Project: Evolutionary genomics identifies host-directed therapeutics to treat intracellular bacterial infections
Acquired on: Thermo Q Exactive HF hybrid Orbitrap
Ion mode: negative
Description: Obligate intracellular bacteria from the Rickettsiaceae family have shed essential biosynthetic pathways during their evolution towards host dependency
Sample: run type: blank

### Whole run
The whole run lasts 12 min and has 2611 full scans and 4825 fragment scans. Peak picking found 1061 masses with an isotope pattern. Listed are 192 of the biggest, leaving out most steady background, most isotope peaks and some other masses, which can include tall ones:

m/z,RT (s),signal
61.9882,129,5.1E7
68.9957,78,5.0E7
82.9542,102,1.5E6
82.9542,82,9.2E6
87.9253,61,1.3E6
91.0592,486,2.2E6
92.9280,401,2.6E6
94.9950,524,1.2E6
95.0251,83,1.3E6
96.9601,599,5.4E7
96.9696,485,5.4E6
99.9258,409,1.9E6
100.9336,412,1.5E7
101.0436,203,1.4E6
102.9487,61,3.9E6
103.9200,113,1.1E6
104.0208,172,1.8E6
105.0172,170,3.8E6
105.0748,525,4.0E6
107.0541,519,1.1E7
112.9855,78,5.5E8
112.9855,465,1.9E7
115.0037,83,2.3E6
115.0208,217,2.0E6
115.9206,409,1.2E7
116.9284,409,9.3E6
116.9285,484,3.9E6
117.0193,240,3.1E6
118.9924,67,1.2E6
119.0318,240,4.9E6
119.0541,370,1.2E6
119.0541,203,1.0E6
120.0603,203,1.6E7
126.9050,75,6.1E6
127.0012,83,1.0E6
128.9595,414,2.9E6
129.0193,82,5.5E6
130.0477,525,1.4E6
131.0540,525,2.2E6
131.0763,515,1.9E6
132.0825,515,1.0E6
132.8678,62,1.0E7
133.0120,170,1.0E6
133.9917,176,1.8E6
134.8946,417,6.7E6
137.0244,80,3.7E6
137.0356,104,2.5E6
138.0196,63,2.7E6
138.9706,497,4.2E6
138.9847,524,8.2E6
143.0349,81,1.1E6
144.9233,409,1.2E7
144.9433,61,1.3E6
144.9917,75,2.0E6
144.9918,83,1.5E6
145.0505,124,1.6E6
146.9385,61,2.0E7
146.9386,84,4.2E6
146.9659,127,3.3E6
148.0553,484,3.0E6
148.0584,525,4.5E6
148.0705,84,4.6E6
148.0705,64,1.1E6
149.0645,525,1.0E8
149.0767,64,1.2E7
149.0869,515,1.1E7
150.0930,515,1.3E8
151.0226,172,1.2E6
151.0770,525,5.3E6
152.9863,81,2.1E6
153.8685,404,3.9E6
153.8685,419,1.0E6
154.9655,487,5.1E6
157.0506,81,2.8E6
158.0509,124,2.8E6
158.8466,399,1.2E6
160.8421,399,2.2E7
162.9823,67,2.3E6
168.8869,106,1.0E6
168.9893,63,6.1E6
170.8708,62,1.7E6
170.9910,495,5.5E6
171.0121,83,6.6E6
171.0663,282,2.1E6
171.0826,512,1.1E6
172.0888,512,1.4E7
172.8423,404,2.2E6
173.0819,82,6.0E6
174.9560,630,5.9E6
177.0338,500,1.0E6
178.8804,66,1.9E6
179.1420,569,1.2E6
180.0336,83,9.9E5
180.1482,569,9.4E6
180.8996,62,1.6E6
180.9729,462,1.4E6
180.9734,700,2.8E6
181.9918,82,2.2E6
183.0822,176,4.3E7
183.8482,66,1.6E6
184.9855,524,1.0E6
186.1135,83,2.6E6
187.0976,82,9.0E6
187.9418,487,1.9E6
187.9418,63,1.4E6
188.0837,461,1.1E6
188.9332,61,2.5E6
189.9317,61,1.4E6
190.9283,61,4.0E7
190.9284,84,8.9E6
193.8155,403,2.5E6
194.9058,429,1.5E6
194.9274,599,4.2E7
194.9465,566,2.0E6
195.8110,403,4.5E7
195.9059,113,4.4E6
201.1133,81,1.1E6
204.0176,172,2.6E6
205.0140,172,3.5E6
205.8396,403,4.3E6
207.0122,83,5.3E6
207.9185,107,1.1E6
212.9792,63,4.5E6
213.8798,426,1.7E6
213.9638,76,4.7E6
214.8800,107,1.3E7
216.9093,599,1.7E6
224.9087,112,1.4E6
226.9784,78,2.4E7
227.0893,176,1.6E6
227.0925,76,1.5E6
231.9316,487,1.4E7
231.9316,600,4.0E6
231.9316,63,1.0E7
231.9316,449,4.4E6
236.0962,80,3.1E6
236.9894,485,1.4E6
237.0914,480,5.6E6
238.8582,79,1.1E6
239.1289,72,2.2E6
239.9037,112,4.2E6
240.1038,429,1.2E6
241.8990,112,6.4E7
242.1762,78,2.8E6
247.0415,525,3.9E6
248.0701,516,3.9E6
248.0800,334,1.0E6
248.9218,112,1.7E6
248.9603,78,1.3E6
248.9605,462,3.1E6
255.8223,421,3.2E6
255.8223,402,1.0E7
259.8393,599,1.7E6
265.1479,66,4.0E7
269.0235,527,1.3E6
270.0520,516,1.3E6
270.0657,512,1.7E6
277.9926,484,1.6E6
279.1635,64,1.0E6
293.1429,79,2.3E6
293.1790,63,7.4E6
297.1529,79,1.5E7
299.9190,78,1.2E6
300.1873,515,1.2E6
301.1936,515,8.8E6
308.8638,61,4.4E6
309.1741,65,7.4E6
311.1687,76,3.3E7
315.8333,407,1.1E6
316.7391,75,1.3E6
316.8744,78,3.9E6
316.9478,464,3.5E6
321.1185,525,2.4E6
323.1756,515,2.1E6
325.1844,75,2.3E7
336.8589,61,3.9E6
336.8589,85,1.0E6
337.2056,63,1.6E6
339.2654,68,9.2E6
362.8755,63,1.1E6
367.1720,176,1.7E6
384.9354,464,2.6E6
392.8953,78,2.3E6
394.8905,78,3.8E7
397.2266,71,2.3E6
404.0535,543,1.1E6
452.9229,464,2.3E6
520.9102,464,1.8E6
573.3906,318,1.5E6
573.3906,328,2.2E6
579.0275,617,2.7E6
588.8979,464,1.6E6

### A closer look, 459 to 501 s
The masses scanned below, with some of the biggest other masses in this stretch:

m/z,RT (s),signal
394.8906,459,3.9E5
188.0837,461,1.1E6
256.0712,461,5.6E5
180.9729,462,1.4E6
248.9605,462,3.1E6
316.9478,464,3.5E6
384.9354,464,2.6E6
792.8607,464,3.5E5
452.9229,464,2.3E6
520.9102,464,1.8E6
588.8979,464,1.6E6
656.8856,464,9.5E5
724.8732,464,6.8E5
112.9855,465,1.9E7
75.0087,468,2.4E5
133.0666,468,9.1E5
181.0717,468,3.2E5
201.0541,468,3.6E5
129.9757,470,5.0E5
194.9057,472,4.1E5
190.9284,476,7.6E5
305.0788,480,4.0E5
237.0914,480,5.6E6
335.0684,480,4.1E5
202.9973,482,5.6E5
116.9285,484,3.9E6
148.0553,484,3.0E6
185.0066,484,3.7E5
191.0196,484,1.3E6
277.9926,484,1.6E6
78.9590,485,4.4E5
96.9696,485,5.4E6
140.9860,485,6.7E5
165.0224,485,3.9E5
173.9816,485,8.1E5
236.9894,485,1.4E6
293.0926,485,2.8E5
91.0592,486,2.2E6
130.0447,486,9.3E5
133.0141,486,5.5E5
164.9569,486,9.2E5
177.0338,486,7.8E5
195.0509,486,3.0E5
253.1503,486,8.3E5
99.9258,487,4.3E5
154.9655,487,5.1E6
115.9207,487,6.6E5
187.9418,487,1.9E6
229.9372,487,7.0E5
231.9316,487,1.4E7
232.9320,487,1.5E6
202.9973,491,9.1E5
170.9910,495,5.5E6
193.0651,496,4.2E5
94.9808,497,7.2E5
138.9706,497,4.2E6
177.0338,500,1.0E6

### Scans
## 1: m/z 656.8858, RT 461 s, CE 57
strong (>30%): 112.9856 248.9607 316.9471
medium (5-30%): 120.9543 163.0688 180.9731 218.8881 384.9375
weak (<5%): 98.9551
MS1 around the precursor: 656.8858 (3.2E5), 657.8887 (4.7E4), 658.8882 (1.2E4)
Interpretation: Reads as inorganic or metal-containing ion. Confidence 0.80.

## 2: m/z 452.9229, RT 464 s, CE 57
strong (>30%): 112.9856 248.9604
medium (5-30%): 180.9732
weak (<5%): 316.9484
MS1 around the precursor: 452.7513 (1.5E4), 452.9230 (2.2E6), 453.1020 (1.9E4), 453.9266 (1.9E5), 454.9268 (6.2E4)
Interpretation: Reads as inorganic or metal-containing ion. Confidence 0.80.

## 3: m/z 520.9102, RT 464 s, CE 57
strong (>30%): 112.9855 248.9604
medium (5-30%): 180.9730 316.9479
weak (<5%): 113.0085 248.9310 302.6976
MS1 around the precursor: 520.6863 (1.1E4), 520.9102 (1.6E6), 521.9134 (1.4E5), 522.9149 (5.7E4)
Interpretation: Reads as inorganic or metal-containing ion. Confidence 0.80.

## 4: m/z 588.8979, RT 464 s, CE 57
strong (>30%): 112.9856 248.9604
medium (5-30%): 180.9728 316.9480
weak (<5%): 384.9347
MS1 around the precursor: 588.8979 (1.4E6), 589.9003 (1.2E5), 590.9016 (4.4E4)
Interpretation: Reads as inorganic or metal-containing ion. Confidence 0.80.

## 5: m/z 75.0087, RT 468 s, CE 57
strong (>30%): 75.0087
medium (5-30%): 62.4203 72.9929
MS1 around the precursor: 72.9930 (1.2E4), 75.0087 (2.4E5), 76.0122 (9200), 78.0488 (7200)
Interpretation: Composition C2H3O3-; not identified further. Another ion of the same compound would help confirm this.

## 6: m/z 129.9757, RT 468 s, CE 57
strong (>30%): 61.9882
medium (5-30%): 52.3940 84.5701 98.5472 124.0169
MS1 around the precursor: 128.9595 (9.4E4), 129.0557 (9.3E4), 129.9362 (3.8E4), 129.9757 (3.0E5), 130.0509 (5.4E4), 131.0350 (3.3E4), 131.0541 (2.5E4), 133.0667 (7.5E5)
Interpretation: Reads as inorganic or metal-containing ion. A better scan would help confirm this. Confidence 0.78.

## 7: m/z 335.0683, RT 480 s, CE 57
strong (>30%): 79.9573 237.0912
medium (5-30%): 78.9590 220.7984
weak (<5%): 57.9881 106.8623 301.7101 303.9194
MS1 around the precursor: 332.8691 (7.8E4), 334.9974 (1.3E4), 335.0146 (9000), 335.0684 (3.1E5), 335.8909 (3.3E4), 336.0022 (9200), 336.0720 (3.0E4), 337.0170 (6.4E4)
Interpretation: Reads as inorganic or metal-containing ion. Confidence 0.65.

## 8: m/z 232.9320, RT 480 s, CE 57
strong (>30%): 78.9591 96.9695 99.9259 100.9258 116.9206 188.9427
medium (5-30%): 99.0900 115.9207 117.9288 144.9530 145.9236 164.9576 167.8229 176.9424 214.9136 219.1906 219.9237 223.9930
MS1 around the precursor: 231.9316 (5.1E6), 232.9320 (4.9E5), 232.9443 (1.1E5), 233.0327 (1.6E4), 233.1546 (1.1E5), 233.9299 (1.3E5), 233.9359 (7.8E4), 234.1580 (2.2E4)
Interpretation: Reads as inorganic or metal-containing ion. Confidence 0.80.

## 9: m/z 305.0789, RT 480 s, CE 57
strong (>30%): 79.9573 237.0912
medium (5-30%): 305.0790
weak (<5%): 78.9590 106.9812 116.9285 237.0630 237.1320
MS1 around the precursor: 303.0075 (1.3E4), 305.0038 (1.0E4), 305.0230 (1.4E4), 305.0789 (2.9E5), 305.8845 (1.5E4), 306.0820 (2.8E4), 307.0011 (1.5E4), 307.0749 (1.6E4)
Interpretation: Tentatively 4-(2-Hydroxyethyl)-1-piperazineethanesulfonic acid, O=S(=O)(O)CCN1CCN(CCO)CC1 (C8H18N2O4S, [M-H+HCOONa]-). Another ion of the same compound would help confirm this. Confidence 0.54.
Peak assignments:
  305.0790: C9H18N2NaO6S- (precursor)
  237.0912: C8H17N2O4S- loss of CHNaO2

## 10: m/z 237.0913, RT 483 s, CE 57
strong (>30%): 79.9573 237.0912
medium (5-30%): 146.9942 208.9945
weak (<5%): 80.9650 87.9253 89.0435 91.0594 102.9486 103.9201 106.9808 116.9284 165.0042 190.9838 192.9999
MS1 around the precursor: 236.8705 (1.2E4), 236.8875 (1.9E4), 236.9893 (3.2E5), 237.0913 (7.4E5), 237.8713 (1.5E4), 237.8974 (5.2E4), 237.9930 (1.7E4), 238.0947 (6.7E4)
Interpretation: Appears at about the same time as scan 9, and together they fit one molecule, C8H18N2O4S, as [M-H+HCOONa]- there and [M-H]- here. Tentatively 4-(2-Hydroxyethyl)-1-piperazineethanesulfonic acid, O=S(=O)(O)CCN1CCN(CCO)CC1 (C8H18N2O4S, [M-H]-). Confidence 0.60.
Ranked candidates for C8H18N2O4S [M-H]-:
  4-(2-Hydroxyethyl)-1-piperazineethanesulfonic acid, O=S(=O)(O)CCN1CCN(CCO)CC1, p=60%
  something else, p=40%
Peak assignments:
  237.0912: C8H17N2O4S- (precursor)
  106.9808: C2H3O3S-
  89.0435: C4H9S-

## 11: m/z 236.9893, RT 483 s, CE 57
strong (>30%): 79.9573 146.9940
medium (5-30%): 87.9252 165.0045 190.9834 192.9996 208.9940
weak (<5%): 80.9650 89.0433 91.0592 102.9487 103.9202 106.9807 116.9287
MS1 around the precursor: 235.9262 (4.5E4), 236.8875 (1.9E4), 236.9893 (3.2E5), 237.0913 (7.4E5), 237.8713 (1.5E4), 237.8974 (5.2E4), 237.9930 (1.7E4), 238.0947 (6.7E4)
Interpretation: Formula candidates: C7H9O5S2-, score 0.65. If C7H9O5S2-: peaks explained: 208.9940 C6H9O4S2-, 192.9996 C6H9O3S2-, 190.9834 C6H7O3S2-, 165.0045 C5H9O2S2-, 146.9940 C5H7OS2-, 106.9807 C2H3O3S-, 89.0433 C4H9S-. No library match. The spectrum may be mixed.

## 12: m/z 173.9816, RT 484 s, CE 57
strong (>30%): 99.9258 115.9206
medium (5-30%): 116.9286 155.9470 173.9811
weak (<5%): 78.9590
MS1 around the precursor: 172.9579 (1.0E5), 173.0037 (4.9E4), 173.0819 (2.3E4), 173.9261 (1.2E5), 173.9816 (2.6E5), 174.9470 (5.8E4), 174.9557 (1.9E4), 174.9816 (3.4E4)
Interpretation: Reads as inorganic or metal-containing ion. Confidence 0.80.

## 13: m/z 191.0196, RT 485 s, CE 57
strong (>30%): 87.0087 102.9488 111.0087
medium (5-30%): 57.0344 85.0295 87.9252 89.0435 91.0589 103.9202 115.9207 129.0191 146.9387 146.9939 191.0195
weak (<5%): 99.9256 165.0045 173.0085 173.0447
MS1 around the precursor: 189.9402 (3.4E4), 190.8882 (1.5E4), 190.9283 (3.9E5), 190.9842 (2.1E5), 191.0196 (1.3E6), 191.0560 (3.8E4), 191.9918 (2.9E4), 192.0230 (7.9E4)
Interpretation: [M-H]- of C6H8O7, probably Citric acid, O=C(O)CC(O)(CC(=O)O)C(=O)O. Confidence 0.86.
Ranked candidates for C6H8O7 [M-H]-:
  Citric acid, O=C(O)CC(O)(CC(=O)O)C(=O)O, p=86%
  something else, p=14%
Peak assignments:
  191.0195: C6H7O7- (precursor)
  165.0045: C4H5O7- loss of C2H2
  146.9939: C4H3O6- loss of C2H4O
  129.0191: C5H5O4- loss of CH2O3
  111.0087: C5H3O3- loss of CH4O4
  87.0087: C3H3O3-
  85.0295: C4H5O2-
  57.0344: C3H5O-

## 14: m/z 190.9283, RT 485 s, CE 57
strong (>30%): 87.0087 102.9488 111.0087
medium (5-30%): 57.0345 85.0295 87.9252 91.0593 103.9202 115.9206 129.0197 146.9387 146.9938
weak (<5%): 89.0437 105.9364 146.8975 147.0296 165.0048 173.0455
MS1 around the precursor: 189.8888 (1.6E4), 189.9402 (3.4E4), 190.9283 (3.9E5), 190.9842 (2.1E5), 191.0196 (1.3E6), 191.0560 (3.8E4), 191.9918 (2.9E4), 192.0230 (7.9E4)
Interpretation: Reads as inorganic or metal-containing ion. Confidence 0.80. The spectrum may be mixed.

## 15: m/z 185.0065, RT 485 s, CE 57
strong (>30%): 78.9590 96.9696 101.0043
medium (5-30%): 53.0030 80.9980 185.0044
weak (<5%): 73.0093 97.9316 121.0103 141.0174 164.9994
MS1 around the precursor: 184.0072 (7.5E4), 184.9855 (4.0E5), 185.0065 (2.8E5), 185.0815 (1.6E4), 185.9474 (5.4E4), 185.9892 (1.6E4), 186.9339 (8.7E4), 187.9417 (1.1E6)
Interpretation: Reads as inorganic or metal-containing ion. Confidence 0.80. The spectrum may be mixed.

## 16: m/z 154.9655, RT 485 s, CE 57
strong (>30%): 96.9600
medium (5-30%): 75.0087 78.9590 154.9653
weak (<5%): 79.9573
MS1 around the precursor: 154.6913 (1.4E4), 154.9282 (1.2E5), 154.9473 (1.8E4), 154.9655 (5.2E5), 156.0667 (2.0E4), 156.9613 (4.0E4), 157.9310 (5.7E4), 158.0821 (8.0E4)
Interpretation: [M-H]- of C2H4O6S, probably 2-(sulfooxy)acetic acid, O=C(O)COS(=O)(=O)O. Confidence 0.79.
Ranked candidates for C2H4O6S [M-H]-:
  2-(sulfooxy)acetic acid, O=C(O)COS(=O)(=O)O, p=79%
  something else, p=21%
Peak assignments:
  154.9653: C2H3O6S- (precursor)
  96.9600: HO4S- hydrogen sulfate
  75.0087: C2H3O3- loss of SO3

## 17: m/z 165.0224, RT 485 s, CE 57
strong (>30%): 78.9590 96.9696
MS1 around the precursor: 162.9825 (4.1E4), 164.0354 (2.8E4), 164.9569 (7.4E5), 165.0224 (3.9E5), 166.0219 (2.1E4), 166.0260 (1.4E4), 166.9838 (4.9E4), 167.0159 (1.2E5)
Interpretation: Reads as inorganic or metal-containing ion. A better scan would help confirm this. Confidence 0.78. The spectrum may be mixed.

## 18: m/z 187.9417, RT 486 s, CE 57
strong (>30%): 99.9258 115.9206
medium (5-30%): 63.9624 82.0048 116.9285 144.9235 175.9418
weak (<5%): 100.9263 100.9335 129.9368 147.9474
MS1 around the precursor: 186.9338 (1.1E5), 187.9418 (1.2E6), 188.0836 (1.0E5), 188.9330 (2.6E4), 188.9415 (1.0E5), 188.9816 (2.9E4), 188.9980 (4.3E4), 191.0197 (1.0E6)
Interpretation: Reads as inorganic or metal-containing ion. Confidence 0.80.

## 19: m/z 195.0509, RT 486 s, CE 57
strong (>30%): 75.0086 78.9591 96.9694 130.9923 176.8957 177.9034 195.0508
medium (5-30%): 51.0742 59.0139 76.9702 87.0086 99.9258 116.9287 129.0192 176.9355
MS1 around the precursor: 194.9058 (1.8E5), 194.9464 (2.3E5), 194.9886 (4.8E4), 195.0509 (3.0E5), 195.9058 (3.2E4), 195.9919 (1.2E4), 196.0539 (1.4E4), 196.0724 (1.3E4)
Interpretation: Composition C6H11O7-; not identified further. Some main peaks are unassigned, so the spectrum may be mixed. The spectrum may be mixed.

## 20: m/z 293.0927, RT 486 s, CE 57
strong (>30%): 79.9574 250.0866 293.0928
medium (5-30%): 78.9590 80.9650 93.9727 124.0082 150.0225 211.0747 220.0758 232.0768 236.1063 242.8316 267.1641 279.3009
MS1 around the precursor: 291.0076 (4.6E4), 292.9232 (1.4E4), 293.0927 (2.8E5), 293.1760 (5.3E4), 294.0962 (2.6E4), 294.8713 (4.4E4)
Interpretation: Mass differences fit HNCO to 250.0866. Formula candidates: C9H17N4O5S-, score 0.10. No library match.

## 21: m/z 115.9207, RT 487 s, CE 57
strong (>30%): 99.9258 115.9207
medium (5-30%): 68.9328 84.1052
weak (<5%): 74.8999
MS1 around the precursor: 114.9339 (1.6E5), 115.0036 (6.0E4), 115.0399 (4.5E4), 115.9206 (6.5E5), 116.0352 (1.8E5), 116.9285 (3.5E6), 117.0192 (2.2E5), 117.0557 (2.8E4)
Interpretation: Reads as inorganic or metal-containing ion. Confidence 0.65.

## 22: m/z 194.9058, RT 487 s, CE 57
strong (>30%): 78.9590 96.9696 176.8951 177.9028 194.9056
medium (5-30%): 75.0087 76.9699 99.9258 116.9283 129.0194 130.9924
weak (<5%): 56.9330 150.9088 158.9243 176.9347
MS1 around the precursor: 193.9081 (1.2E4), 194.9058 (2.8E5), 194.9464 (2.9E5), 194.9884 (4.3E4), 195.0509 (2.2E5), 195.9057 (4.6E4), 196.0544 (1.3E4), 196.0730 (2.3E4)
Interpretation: Reads as inorganic or metal-containing ion. Confidence 0.80. The spectrum may be mixed.

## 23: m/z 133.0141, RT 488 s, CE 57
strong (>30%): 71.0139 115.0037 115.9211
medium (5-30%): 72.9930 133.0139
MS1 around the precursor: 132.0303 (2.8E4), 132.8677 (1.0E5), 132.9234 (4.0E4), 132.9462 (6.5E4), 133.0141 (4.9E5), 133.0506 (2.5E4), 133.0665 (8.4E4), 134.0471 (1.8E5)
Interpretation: Composition C4H5O5-; not identified further. A better scan would help confirm this. Confidence 0.98.
Peak assignments:
  133.0139: C4H5O5- (precursor)
  115.0037: C4H3O4- loss of H2O
  72.9930: C2HO3- loss of C2H4O2
  71.0139: C3H3O2- loss of CH2O3

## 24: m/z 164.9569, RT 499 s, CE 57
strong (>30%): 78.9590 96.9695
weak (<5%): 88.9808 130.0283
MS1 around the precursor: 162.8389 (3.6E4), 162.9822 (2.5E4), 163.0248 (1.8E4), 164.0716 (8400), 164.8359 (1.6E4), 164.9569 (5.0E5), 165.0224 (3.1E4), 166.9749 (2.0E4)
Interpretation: Reads as inorganic or metal-containing ion. Confidence 0.65.

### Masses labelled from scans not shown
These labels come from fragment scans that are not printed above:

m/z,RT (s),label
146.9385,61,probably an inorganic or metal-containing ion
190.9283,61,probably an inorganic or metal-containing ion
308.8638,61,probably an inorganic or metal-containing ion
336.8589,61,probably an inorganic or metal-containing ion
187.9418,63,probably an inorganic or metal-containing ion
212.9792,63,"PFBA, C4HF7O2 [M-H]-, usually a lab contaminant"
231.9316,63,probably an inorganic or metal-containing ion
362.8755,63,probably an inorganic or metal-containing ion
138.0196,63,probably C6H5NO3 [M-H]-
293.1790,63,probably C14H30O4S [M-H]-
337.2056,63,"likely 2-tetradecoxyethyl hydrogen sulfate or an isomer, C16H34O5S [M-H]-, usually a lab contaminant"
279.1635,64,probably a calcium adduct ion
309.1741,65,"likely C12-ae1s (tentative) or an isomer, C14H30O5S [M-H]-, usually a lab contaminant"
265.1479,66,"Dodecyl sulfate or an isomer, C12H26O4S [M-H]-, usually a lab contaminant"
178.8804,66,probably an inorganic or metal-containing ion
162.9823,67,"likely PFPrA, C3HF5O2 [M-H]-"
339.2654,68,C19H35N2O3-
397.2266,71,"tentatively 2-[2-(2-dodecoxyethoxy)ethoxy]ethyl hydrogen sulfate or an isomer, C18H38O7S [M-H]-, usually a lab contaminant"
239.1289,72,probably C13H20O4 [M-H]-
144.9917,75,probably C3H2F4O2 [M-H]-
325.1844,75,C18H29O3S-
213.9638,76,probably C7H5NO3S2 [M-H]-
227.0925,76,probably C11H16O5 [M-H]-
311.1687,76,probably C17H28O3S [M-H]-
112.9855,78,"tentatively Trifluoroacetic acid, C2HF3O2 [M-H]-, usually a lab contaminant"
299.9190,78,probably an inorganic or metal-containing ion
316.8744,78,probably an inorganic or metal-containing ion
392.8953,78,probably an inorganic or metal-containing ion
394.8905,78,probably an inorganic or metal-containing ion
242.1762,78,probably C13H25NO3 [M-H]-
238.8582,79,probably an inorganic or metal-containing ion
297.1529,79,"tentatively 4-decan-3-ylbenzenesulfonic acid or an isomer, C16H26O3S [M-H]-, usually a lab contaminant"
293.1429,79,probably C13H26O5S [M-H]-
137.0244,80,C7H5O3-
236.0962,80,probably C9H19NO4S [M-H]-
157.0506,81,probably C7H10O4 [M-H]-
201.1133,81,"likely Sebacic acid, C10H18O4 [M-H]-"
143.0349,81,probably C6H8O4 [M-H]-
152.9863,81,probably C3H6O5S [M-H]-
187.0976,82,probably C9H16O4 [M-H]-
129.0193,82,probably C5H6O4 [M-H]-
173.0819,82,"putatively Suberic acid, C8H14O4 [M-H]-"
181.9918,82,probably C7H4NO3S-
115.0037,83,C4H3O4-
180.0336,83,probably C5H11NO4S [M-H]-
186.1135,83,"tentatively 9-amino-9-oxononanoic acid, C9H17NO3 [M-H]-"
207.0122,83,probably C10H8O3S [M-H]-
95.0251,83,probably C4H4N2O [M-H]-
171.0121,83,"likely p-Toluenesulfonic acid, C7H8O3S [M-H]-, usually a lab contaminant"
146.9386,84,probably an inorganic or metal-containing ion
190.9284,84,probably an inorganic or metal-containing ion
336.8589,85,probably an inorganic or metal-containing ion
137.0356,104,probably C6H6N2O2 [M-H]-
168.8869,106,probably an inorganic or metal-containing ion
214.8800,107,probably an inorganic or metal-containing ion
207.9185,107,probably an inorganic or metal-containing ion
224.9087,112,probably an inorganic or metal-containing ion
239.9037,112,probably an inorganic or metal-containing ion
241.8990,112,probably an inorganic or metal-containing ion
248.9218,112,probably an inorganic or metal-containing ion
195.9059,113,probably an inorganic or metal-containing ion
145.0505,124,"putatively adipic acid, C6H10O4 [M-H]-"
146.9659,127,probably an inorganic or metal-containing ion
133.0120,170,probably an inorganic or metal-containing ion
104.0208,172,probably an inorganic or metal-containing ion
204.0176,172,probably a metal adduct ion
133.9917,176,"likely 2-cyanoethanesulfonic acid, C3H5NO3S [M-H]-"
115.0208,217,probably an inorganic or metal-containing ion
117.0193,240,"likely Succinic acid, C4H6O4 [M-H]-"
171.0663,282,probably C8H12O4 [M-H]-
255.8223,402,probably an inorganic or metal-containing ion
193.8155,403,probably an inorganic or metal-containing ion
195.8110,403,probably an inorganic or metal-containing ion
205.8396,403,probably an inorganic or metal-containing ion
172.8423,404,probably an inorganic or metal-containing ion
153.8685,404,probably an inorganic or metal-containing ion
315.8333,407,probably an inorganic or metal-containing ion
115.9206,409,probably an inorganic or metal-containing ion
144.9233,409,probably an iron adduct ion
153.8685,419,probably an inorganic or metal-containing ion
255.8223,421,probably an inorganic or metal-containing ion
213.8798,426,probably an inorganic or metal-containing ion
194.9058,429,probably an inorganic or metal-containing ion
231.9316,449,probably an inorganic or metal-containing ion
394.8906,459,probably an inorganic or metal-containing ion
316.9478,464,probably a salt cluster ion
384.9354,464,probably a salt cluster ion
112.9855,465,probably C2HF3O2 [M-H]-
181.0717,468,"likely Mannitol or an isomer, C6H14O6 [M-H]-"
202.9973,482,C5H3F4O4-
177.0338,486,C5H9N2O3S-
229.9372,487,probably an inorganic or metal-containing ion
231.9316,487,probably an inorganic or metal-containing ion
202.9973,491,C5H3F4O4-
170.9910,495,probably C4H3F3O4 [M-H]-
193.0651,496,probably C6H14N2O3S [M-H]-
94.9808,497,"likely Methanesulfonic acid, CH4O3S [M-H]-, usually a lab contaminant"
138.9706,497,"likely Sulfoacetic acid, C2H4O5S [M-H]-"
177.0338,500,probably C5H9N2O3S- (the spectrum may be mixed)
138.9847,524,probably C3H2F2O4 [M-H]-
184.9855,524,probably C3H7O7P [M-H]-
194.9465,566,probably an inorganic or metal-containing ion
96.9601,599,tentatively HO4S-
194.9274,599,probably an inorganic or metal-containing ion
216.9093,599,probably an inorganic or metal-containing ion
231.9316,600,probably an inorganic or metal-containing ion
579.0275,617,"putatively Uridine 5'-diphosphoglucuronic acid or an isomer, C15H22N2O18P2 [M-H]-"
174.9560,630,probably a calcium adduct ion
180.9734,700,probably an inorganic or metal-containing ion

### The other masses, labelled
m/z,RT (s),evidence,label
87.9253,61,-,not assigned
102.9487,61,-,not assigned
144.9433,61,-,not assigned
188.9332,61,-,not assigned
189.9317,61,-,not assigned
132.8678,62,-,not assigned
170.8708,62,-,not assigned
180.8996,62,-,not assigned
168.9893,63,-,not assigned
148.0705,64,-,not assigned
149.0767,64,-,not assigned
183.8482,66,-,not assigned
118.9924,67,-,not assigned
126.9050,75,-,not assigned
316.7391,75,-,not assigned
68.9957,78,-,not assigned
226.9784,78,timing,"probably [2M-H]- of the molecule that gives 112.9855 (tentatively Trifluoroacetic acid), usually a lab contaminant"
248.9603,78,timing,"probably [2M+Na-2H]- of the molecule that gives 112.9855 (tentatively Trifluoroacetic acid), usually a lab contaminant"
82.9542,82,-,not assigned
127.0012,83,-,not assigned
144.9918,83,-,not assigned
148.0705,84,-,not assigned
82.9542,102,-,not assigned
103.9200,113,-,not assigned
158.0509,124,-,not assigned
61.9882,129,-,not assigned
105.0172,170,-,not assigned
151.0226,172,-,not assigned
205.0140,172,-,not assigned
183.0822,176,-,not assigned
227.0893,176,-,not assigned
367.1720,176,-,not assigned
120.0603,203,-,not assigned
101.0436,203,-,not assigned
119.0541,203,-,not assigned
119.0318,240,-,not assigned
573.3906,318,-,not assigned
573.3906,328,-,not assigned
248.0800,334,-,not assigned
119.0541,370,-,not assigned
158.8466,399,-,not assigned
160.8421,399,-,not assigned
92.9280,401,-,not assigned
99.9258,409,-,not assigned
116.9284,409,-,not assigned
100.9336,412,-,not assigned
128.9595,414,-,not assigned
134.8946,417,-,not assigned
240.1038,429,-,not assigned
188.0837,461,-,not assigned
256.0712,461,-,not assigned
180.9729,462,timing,probably [M-H+HCOONa]- of the molecule that gives 112.9855 (C2HF3O2)
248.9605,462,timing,probably [2M+Na-2H]- of the molecule that gives 112.9855 (C2HF3O2)
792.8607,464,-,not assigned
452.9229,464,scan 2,probably an inorganic or metal-containing ion
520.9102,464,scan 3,probably an inorganic or metal-containing ion
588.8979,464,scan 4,probably an inorganic or metal-containing ion
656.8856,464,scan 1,probably an inorganic or metal-containing ion
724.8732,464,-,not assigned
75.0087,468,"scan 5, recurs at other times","probably C2H3O3- (perhaps background, or a peak's tail)"
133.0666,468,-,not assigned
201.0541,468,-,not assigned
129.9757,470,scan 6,probably an inorganic or metal-containing ion
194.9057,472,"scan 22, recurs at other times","probably an inorganic or metal-containing ion (perhaps background, or a peak's tail)"
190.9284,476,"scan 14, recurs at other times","probably an inorganic or metal-containing ion (perhaps background, or a peak's tail)"
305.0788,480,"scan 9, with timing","probably [M-H+HCOONa]- of the molecule that gives 237.0914 (C8H18N2O4S), usually a lab contaminant"
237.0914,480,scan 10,"tentatively 4-(2-Hydroxyethyl)-1-piperazineethanesulfonic acid, C8H18N2O4S [M-H]-, usually a lab contaminant"
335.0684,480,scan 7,probably an inorganic or metal-containing ion
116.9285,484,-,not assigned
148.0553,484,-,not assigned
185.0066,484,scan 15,probably an inorganic or metal-containing ion
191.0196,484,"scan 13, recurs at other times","likely Citric acid, C6H8O7 [M-H]- (perhaps background, or a peak's tail)"
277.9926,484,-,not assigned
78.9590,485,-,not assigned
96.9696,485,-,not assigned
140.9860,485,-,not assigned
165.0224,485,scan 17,probably an inorganic or metal-containing ion
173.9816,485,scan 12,probably an inorganic or metal-containing ion
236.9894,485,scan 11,not assigned
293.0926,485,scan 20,not assigned
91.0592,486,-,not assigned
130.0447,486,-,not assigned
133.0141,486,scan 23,probably C4H5O5-
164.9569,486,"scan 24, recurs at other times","probably an inorganic or metal-containing ion (perhaps background, or a peak's tail)"
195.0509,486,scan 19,probably C6H11O7- (the spectrum may be mixed)
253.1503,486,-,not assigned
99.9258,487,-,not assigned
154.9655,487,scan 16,"likely 2-(sulfooxy)acetic acid, C2H4O6S [M-H]-"
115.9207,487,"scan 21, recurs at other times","probably an inorganic or metal-containing ion (perhaps background, or a peak's tail)"
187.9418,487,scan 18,probably an inorganic or metal-containing ion
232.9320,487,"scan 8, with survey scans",probably an isotope peak of 231.9316
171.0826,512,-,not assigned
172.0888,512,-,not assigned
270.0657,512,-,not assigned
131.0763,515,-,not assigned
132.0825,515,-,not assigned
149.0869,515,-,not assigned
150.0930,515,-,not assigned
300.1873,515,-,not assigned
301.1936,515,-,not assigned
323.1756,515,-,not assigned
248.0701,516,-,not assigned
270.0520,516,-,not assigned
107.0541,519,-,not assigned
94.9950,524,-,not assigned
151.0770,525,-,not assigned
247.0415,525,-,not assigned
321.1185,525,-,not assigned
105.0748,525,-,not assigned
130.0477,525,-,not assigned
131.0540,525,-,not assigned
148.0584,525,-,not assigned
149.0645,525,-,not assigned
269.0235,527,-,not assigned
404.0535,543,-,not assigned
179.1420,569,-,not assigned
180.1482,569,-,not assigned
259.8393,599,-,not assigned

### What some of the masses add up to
- At 78 s, 3 masses probably come from one molecule, tentatively Trifluoroacetic acid (C2HF3O2), usually a lab contaminant: 112.9855 [M-H]-, 226.9784 [2M-H]- and 248.9603 [2M+Na-2H]-.
- At 465 s, 3 masses probably come from one molecule, C2HF3O2: 112.9855 [M-H]-, 180.9729 [M-H+HCOONa]- and 248.9605 [2M+Na-2H]-.
- At 480 s, 2 masses probably come from one molecule, tentatively 4-(2-Hydroxyethyl)-1-piperazineethanesulfonic acid (C8H18N2O4S), usually a lab contaminant: 237.0914 [M-H]- and 305.0788 [M-H+HCOONa]-.